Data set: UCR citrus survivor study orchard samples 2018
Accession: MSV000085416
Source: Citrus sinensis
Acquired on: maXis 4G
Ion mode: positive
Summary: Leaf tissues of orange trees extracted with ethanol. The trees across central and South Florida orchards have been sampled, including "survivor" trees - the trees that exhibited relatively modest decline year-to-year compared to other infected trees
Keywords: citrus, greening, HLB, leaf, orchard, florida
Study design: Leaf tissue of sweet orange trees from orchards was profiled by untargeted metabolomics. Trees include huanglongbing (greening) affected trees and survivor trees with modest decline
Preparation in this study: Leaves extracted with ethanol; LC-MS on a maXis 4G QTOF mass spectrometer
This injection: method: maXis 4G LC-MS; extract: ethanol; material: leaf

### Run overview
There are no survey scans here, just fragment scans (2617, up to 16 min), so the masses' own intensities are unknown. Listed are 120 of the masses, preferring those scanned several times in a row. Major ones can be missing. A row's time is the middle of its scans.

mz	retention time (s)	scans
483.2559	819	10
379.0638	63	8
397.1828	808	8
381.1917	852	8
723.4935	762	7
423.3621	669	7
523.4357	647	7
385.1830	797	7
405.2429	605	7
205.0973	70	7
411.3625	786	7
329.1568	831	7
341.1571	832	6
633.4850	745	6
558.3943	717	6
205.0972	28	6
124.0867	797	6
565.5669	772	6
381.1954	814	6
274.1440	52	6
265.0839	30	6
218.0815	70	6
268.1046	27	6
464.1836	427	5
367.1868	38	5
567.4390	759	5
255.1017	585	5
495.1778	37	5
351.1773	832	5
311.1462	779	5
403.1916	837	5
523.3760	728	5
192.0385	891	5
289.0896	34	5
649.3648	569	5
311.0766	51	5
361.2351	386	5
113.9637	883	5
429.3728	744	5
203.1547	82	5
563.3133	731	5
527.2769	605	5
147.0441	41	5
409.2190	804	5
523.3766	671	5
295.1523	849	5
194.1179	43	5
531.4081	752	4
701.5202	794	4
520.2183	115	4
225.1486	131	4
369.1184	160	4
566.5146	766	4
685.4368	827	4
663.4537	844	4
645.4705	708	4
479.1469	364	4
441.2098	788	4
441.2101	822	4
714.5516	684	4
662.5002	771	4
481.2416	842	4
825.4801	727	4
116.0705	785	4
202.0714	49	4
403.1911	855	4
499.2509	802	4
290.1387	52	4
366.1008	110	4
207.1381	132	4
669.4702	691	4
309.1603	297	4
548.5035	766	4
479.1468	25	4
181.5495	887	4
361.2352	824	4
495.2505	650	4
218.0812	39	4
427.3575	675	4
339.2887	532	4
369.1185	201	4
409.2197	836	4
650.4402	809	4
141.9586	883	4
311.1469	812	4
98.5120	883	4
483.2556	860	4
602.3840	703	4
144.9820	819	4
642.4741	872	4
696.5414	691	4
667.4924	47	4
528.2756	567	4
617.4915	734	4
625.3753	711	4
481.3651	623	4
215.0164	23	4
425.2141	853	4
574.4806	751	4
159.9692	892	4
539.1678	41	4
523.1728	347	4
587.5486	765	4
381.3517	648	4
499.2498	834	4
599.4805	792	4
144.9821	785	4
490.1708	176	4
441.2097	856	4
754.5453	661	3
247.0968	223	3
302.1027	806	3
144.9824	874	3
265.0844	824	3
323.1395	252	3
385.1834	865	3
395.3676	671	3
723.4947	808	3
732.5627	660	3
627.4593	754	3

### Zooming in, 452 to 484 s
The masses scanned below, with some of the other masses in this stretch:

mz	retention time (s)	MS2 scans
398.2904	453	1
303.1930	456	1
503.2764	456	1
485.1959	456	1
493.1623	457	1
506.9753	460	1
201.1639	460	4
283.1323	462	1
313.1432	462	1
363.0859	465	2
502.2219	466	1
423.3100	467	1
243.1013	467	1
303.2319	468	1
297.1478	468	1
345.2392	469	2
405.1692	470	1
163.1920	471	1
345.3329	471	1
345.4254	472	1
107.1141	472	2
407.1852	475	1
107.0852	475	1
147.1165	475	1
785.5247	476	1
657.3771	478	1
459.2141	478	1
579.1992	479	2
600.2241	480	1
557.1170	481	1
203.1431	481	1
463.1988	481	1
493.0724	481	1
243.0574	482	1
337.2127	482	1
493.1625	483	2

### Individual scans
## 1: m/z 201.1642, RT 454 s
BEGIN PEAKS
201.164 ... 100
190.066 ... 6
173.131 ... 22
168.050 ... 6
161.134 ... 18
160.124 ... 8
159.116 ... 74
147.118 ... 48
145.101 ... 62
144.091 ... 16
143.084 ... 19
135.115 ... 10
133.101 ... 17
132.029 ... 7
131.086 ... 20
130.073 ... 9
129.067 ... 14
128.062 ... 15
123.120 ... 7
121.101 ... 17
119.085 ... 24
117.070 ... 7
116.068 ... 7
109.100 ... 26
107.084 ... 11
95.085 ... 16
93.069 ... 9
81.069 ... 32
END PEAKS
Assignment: The ion is C15H21+. Estimated probability 1.00.
Peak assignments: 201.164 = precursor | 173.131 = C13H17+ (loss of C2H4) | 160.124 = C12H16+• | 159.116 = C12H15+ (loss of C3H6) | 147.118 = C11H15+ (loss of C4H6) | 145.101 = C11H13+ (loss of C4H8) | 133.101 = C10H13+ (loss of C5H8) | 131.086 = C10H11+ (loss of C5H10) | 121.101 = C9H13+ (loss of C6H8) | 119.085 = C9H11+ (loss of C6H10) | 117.070 = C9H9+ (loss of C6H12) | 109.100 = C8H13+ (loss of C7H8) | 95.085 = C7H11+ (loss of C8H10) | 93.069 = C7H9+ (loss of C8H12) | 81.069 = C6H9+ (loss of C9H12)

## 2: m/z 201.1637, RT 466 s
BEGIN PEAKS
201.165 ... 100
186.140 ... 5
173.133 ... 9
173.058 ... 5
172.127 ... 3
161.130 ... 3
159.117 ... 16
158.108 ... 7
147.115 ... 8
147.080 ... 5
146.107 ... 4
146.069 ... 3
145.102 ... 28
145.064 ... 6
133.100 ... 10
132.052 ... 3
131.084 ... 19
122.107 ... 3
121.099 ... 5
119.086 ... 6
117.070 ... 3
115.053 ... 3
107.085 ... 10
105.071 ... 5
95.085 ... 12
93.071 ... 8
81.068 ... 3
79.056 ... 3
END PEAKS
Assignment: The ion is C15H21+. Estimated probability 1.00.
Peak assignments: 201.165 = precursor | 186.140 = C14H18+• | 173.133 = C13H17+ (loss of C2H4) | 159.117 = C12H15+ (loss of C3H6) | 158.108 = C12H14+• | 145.102 = C11H13+ (loss of C4H8) | 133.100 = C10H13+ (loss of C5H8) | 119.086 = C9H11+ (loss of C6H10) | 117.070 = C9H9+ (loss of C6H12) | 107.085 = C8H11+ (loss of C7H10) | 105.071 = C8H9+ (loss of C7H12) | 95.085 = C7H11+ (loss of C8H10) | 93.071 = C7H9+ (loss of C8H12)

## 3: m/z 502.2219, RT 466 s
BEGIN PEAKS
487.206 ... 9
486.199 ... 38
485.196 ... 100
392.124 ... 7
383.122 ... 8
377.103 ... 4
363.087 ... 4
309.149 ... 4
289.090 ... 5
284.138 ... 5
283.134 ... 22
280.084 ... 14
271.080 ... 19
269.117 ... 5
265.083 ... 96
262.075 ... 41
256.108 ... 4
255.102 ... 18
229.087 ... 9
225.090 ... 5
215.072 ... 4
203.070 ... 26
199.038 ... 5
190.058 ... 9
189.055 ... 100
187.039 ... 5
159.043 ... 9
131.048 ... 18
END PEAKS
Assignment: C30H32NO6+; most likely C30H28O6 as [M+NH4]+. No structure assigned. Estimated probability 0.99. Class: Coumarins and derivatives.
Peak assignments: 485.196 = C30H29O6+ (loss of NH3) | 363.087 = C21H15O6+ (loss of C9H17N) | 283.134 = C18H19O3+ | 269.117 = C17H17O3+ | 255.102 = C16H15O3+ | 229.087 = C14H13O3+ | 225.090 = C15H13O2+ | 203.070 = C12H11O3+ | 199.038 = C12H7O3+ | 189.055 = C11H9O3+ | 187.039 = C11H7O3+ | 159.043 = C10H7O2+ | 131.048 = C9H7O+

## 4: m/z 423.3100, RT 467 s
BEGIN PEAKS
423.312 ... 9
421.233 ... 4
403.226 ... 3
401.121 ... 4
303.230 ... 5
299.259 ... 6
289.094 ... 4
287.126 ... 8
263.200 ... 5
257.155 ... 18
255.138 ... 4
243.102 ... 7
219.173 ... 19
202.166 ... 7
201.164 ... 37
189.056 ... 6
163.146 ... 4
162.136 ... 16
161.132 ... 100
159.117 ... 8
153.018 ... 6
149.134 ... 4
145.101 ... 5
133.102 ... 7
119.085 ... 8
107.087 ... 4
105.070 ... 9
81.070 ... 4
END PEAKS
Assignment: Tentative composition C25H43O5+. Estimated probability 0.68.
Peak assignments: 423.312 = precursor | 303.230 = C20H31O2+ (loss of C5H12O3) | 299.259 = C18H35O3+ (loss of C7H8O2) | 263.200 = C17H27O2+ (loss of C8H16O3) | 219.173 = C15H23O+ | 201.164 = C15H21+ | 189.056 = C11H9O3+ | 161.132 = C12H17+ | 159.117 = C12H15+ | 153.018 = C7H5O4+ | 145.101 = C11H13+ | 133.102 = C10H13+ | 119.085 = C9H11+ | 105.070 = C8H9+ | 81.070 = C6H9+

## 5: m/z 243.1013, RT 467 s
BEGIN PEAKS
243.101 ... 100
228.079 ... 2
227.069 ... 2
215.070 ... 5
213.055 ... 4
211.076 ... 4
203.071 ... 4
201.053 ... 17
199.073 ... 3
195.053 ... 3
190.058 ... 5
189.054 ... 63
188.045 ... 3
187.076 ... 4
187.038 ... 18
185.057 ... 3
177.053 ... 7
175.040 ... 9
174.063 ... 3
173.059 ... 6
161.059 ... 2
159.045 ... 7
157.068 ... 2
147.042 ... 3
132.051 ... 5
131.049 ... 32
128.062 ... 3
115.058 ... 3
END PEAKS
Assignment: The ion is C15H15O3+. Estimated probability 1.00. Class: Coumarins and derivatives.
Peak assignments: 243.101 = precursor | 215.070 = C13H11O3+ (loss of C2H4) | 213.055 = C13H9O3+ (loss of C2H6) | 211.076 = C14H11O2+ (loss of CH4O) | 203.071 = C12H11O3+ (loss of C3H4) | 201.053 = C12H9O3+ (loss of C3H6) | 189.054 = C11H9O3+ (loss of C4H6) | 187.076 = C12H11O2+ (loss of C3H4O) | 187.038 = C11H7O3+ (loss of C4H8) | 175.040 = C10H7O3+ (loss of C5H8) | 173.059 = C11H9O2+ (loss of C4H6O) | 159.045 = C10H7O2+ (loss of C5H8O) | 131.049 = C9H7O+ (loss of C6H8O2)

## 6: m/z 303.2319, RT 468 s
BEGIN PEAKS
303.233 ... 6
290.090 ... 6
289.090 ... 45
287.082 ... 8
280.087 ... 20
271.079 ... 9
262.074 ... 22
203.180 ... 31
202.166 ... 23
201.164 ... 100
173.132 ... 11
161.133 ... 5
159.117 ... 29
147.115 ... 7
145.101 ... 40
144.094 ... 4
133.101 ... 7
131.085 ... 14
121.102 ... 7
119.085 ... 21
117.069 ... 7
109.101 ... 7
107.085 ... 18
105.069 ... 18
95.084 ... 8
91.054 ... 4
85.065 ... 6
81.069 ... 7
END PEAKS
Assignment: The ion is C20H31O2+. Estimated probability 1.00. Class: Prenol lipids.
Peak assignments: 303.233 = precursor | 203.180 = C15H23+ (loss of C5H8O2) | 201.164 = C15H21+ (loss of C5H10O2) | 173.132 = C13H17+ (loss of C7H14O2) | 161.133 = C12H17+ (loss of C8H14O2) | 159.117 = C12H15+ (loss of C8H16O2) | 145.101 = C11H13+ (loss of C9H18O2) | 133.101 = C10H13+ (loss of C10H18O2) | 131.085 = C10H11+ (loss of C10H20O2) | 121.102 = C9H13+ (loss of C11H18O2) | 119.085 = C9H11+ (loss of C11H20O2) | 117.069 = C9H9+ (loss of C11H22O2) | 109.101 = C8H13+ (loss of C12H18O2) | 107.085 = C8H11+ (loss of C12H20O2) | 105.069 = C8H9+ (loss of C12H22O2) | 95.084 = C7H11+ | 91.054 = C7H7+ | 85.065 = C5H9O+ | 81.069 = C6H9+

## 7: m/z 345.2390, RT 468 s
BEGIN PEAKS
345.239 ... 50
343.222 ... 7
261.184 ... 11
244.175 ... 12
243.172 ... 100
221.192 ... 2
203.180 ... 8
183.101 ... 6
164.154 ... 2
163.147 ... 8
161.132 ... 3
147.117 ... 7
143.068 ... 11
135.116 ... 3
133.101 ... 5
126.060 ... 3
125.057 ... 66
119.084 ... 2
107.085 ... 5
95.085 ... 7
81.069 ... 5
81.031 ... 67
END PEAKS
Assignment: C20H34NaO3+; most likely C20H34O3 as [M+Na]+. No structure assigned. Estimated probability 0.85.
Peak assignments: 345.239 = precursor | 261.184 = C17H25O2+ | 243.172 = C15H24NaO+ (loss of C5H10O2) | 203.180 = C15H23+ (loss of C5H11NaO3) | 183.101 = C10H15O3+ (loss of C10H19Na) | 163.147 = C12H19+ (loss of C8H15NaO3) | 147.117 = C11H15+ (loss of C9H19NaO3) | 143.068 = C5H12NaO3+ | 133.101 = C10H13+ | 125.057 = C5H10NaO2+ | 107.085 = C8H11+ | 95.085 = C7H11+ | 81.069 = C6H9+ | 81.031 = C3H6NaO+
Candidates for C20H34O3 [M+Na]+, with the chance of each: CC(C)CC(=O)OC1CC2(C)OC(C)(C)C1CC1C(C)CCC12 0.11 | CC1=CCC2(C)CCC(O)(C(C)C)C2C(OC(=O)CC(C)C)C1 0.05 | CCC(C)C(=O)OC(C)(C)C12CC3CC(C1)C(C(C)(C)O)(C3)C2 0.04 | other 0.80

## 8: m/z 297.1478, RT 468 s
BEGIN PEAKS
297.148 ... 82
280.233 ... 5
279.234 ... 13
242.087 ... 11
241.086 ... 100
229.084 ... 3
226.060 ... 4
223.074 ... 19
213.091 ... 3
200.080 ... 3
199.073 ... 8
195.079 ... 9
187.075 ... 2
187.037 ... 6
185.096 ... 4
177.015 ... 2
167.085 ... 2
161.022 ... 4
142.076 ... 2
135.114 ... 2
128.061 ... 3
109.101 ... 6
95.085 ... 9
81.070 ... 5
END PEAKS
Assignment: The ion is C19H21O3+. Estimated probability 1.00.
Peak assignments: 297.148 = precursor | 241.086 = C15H13O3+ (loss of C4H8) | 223.074 = C15H11O2+ (loss of C4H10O) | 195.079 = C14H11O+ (loss of C5H10O2) | 109.101 = C8H13+ (loss of C11H8O3) | 95.085 = C7H11+ | 81.070 = C6H9+
Candidates for C19H20O3 [M+H]+, with the chance of each: CC(C)=CCc1c2c(cc3ccc(=O)oc13)C=CC(C)(C)O2 0.34 | CC(C)=CCc1cc2cc3c(cc2oc1=O)OC(C)(C)C=C3 0.10 | other 0.56

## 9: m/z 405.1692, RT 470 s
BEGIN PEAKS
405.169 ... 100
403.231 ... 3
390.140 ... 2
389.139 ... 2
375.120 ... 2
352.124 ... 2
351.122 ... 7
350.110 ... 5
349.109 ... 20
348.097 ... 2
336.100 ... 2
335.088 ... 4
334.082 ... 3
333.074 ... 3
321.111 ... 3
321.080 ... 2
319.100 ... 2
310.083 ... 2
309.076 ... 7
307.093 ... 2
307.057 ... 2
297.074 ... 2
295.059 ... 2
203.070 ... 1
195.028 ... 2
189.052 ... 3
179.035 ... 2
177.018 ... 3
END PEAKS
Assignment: C25H25O5+; most likely C25H24O5 as [M+H]+. No structure assigned. Estimated probability 0.85.
Peak assignments: 405.169 = precursor | 389.139 = C24H21O5+ (loss of CH4) | 375.120 = C23H19O5+ (loss of C2H6) | 351.122 = C21H19O5+ (loss of C4H6) | 349.109 = C21H17O5+ (loss of C4H8) | 334.082 = C20H14O5+• | 333.074 = C20H13O5+ (loss of C5H12) | 321.111 = C20H17O4+ (loss of C5H8O) | 309.076 = C18H13O5+ (loss of C7H12) | 297.074 = C17H13O5+ (loss of C8H12) | 295.059 = C17H11O5+ (loss of C8H14) | 203.070 = C12H11O3+ | 195.028 = C9H7O5+ | 177.018 = C9H5O4+
Candidates, with the chance of each: osajin, CC(C)=CCc1c2c(c3occ(-c4ccc(O)cc4)c(=O)c3c1O)C=CC(C)(C)O2 as [M+H]+ 0.10 | CC(C)=CCc1c(O)c2c(c3c1OC=CC3(C)C)C(=O)c1cc(C)cc(O)c1C2=O as [M+H]+ 0.09 | C=C(C)C=Cc1c(OC)c(OC)cc2oc3cc(O)c(CC=C(C)C)c(O)c3c(=O)c12 as [M+H-H2O]+ 0.09 | other 0.72

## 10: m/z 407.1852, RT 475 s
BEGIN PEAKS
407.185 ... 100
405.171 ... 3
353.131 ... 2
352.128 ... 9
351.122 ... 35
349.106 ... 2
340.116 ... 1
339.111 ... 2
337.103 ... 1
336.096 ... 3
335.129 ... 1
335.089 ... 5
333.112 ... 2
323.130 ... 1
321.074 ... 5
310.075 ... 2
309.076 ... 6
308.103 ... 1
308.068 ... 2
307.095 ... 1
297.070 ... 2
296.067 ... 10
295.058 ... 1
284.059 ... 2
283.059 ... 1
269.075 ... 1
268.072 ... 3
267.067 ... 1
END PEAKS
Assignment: C25H27O5+; most likely C25H26O5 as [M+H]+. No structure assigned. Estimated probability 0.94. Class: Flavonoids.
Peak assignments: 407.185 = precursor | 351.122 = C21H19O5+ (loss of C4H8) | 349.106 = C21H17O5+ (loss of C4H10) | 333.112 = C21H17O4+ (loss of C4H10O) | 321.074 = C19H13O5+ (loss of C6H14) | 309.076 = C18H13O5+ (loss of C7H14) | 296.067 = C17H12O5+• | 268.072 = C16H12O4+•

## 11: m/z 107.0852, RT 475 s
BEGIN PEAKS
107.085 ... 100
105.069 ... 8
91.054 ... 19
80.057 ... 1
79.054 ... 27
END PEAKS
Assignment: The ion is C8H11+. Estimated probability 1.00.
Peak assignments: 107.085 = precursor | 91.054 = C7H7+ (loss of CH4) | 79.054 = C6H7+ (loss of C2H4)

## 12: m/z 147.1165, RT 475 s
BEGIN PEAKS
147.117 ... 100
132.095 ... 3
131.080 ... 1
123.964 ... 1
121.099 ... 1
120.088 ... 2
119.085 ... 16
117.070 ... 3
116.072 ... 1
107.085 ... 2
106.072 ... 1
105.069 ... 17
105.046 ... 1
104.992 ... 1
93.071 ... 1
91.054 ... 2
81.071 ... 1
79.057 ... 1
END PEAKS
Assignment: The ion is C11H15+. Estimated probability 1.00.
Peak assignments: 147.117 = precursor | 119.085 = C9H11+ (loss of C2H4) | 117.070 = C9H9+ (loss of C2H6) | 107.085 = C8H11+ (loss of C3H4) | 105.069 = C8H9+ (loss of C3H6) | 91.054 = C7H7+ (loss of C4H8)

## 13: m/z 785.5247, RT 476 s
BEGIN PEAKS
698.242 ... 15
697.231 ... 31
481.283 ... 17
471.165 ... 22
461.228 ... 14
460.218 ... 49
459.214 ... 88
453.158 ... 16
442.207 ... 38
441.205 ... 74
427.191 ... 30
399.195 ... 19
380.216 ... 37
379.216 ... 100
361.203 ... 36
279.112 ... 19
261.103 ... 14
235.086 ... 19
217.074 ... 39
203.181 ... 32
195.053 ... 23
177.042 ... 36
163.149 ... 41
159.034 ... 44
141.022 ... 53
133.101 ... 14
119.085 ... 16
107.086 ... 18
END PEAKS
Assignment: Fragments with one fitting formula: 133.101 C10H13+, 119.085 C9H11+, 107.086 C8H11+.

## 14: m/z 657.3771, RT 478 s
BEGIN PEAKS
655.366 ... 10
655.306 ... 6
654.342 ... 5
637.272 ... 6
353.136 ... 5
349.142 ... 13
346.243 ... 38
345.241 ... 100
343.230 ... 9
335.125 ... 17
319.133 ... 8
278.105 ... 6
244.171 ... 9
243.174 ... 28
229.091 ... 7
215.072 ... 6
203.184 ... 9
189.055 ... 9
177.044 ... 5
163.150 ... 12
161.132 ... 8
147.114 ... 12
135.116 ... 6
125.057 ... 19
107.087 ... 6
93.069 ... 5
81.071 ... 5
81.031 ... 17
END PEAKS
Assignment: Fragments with one fitting formula: 161.132 C12H17+, 93.069 C7H9+, 81.071 C6H9+.

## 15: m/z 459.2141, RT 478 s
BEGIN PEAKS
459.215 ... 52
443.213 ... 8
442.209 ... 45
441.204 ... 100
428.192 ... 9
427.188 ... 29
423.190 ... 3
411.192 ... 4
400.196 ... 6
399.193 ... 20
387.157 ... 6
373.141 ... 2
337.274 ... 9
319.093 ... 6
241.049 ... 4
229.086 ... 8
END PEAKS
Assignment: Neutral losses: H2O to 441.204, CH4O to 427.188, C2H4O2 to 399.193. Formula candidates: C27H32NaO5+, score 0.51; C24H31N2O7+, score 0.41. If right, neutral C27H32O5, [M+Na]+. Assuming C27H32NaO5+: fragment formulas: 441.204 C27H30NaO4+, 427.188 C26H28NaO4+, 411.192 C26H28NaO3+, 319.093 C18H16NaO4+, 229.086 C14H13O3+.

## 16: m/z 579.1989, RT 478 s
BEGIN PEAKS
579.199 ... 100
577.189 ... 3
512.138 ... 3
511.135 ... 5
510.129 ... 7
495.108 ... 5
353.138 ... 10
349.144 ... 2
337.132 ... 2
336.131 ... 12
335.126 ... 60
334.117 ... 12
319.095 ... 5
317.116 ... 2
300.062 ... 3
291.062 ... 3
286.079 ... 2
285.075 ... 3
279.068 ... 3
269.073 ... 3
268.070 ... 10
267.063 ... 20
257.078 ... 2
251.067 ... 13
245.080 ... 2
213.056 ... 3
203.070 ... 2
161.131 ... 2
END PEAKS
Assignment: C33H32NaO8+; most likely C33H32O8 as [M+Na]+. No structure assigned. Estimated probability 0.95.
Peak assignments: 579.199 = precursor | 511.135 = C28H24NaO8+ (loss of C5H8) | 510.129 = C28H23NaO8+• | 495.108 = C27H20NaO8+ (loss of C6H12) | 334.117 = C19H19NaO4+• | 291.062 = C16H12NaO4+ | 268.070 = C14H13NaO4+• | 251.067 = C14H12NaO3+ | 203.070 = C12H11O3+
Candidates for C33H32O8 [M+Na]+, with the chance of each: C=CC(C)(C)c1c2c(c(OC3c4c(ccc5ccc(=O)oc45)OC(C)(C)C3O)c3ccc(=O)oc13)C=CC(C)(C)O2 0.09 | C=CC(C)(C)c1c2c(cc3ccc(=O)oc13)C(OC1c3c(ccc4ccc(=O)oc34)OC(C)(C)C1O)=CC(C)(C)O2 0.03 | other 0.88

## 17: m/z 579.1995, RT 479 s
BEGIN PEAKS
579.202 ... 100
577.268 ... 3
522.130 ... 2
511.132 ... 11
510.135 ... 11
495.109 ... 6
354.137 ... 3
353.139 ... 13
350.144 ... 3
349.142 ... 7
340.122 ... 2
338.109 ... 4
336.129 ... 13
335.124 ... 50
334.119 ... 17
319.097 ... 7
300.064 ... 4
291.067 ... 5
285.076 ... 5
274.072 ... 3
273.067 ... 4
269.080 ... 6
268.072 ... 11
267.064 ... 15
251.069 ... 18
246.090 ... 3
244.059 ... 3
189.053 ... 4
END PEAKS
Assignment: C33H32NaO8+; most likely C33H32O8 as [M+Na]+. No structure assigned. Estimated probability 0.94.
Peak assignments: 579.202 = precursor | 353.139 = C21H21O5+ | 335.124 = C19H20NaO4+ | 319.097 = C20H15O4+ | 285.076 = C16H13O5+ | 269.080 = C16H13O4+ | 189.053 = C9H10NaO3+
Candidates for C33H32O8 [M+Na]+, with the chance of each: C=CC(C)(C)c1c2c(c(OC3c4c(ccc5ccc(=O)oc45)OC(C)(C)C3O)c3ccc(=O)oc13)C=CC(C)(C)O2 0.09 | C=CC(C)(C)c1c2c(cc3ccc(=O)oc13)C(OC1c3c(ccc4ccc(=O)oc34)OC(C)(C)C1O)=CC(C)(C)O2 0.03 | other 0.88

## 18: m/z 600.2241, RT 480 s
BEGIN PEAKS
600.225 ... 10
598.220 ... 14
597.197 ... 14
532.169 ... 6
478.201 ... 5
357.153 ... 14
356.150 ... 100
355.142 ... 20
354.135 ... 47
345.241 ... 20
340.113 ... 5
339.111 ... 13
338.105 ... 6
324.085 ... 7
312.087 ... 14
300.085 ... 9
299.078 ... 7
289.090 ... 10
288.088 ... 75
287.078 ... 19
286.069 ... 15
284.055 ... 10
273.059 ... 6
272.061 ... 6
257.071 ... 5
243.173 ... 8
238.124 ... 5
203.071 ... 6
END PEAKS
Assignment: C34H34NO9+; most likely C34H33NO9 as [M+H]+. No structure assigned. Estimated probability 0.88. Class: Quinolines and derivatives.
Peak assignments: 478.201 = C31H28NO4+ (loss of C3H6O5) | 356.150 = C20H22NO5+ | 355.142 = C20H21NO5+• | 354.135 = C20H20NO5+ | 339.111 = C19H17NO5+• | 324.085 = C18H14NO5+ | 312.087 = C17H14NO5+ | 300.085 = C16H14NO5+ | 288.088 = C15H14NO5+ | 287.078 = C12H15O8+ | 286.069 = C12H14O8+• | 284.055 = C15H10NO5+ | 273.059 = C11H13O8+ | 243.173 = C17H23O+ | 238.124 = C16H16NO+ | 203.071 = C12H11O3+

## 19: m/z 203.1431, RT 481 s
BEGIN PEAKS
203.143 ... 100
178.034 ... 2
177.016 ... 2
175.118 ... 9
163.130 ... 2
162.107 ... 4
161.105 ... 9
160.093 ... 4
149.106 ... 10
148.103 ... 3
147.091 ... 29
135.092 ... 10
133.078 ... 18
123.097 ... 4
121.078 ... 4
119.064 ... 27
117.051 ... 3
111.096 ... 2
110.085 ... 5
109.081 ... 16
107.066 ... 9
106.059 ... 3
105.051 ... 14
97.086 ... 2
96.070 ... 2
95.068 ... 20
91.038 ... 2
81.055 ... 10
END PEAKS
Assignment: Unknown.

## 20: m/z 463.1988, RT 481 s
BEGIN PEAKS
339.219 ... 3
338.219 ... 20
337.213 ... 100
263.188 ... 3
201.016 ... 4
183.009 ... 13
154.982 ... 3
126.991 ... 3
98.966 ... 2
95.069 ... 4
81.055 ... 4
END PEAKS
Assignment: Unassigned.

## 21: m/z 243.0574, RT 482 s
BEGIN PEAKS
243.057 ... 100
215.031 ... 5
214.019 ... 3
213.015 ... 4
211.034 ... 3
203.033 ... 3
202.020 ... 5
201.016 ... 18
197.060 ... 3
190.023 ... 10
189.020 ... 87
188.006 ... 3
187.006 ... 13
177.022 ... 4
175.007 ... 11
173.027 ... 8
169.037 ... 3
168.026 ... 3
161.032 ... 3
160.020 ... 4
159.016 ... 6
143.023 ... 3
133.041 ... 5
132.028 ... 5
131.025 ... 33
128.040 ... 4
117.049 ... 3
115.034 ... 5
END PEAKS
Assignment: Probably not a sample metabolite as such: calcium adduct ion, CaC12H13NO2+. Estimated probability 0.51.

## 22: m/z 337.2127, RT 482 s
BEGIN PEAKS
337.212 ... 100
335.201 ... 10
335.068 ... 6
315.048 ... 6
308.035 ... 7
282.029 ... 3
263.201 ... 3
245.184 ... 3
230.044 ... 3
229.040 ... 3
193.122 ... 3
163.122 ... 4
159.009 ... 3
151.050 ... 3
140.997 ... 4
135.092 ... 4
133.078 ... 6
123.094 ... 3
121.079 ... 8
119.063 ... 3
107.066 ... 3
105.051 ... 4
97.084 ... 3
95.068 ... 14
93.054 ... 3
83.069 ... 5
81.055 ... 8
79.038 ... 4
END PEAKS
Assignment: Fragments with one fitting formula: 93.054 C3H9O3+, 79.038 C2H7O3+.

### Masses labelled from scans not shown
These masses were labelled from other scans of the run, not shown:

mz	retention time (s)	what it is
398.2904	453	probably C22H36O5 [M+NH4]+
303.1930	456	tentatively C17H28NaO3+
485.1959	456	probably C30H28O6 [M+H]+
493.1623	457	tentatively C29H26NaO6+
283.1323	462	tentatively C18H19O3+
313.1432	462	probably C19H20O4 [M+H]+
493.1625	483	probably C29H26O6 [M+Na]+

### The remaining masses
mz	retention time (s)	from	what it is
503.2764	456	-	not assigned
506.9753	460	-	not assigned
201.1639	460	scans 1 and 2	C15H21+
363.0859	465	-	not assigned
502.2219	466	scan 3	probably C30H28O6 [M+NH4]+
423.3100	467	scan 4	tentatively C25H43O5+
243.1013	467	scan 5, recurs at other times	C15H15O3+ (perhaps background, or a peak's tail)
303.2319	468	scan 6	C20H31O2+
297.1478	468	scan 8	C19H21O3+
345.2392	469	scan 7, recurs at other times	probably C20H34O3 [M+Na]+ (perhaps background, or a peak's tail)
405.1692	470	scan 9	probably C25H24O5 [M+H]+
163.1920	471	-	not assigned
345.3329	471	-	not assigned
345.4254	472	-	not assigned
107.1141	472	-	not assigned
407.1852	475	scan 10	probably C25H26O5 [M+H]+
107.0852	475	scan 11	C8H11+
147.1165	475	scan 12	C11H15+
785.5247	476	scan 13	not assigned
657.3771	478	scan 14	not assigned
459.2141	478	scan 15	not assigned
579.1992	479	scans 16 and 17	probably C33H32O8 [M+Na]+
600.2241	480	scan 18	probably C34H33NO9 [M+H]+
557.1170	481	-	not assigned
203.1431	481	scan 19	not assigned
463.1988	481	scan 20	not assigned
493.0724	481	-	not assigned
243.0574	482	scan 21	probably a calcium adduct ion
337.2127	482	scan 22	not assigned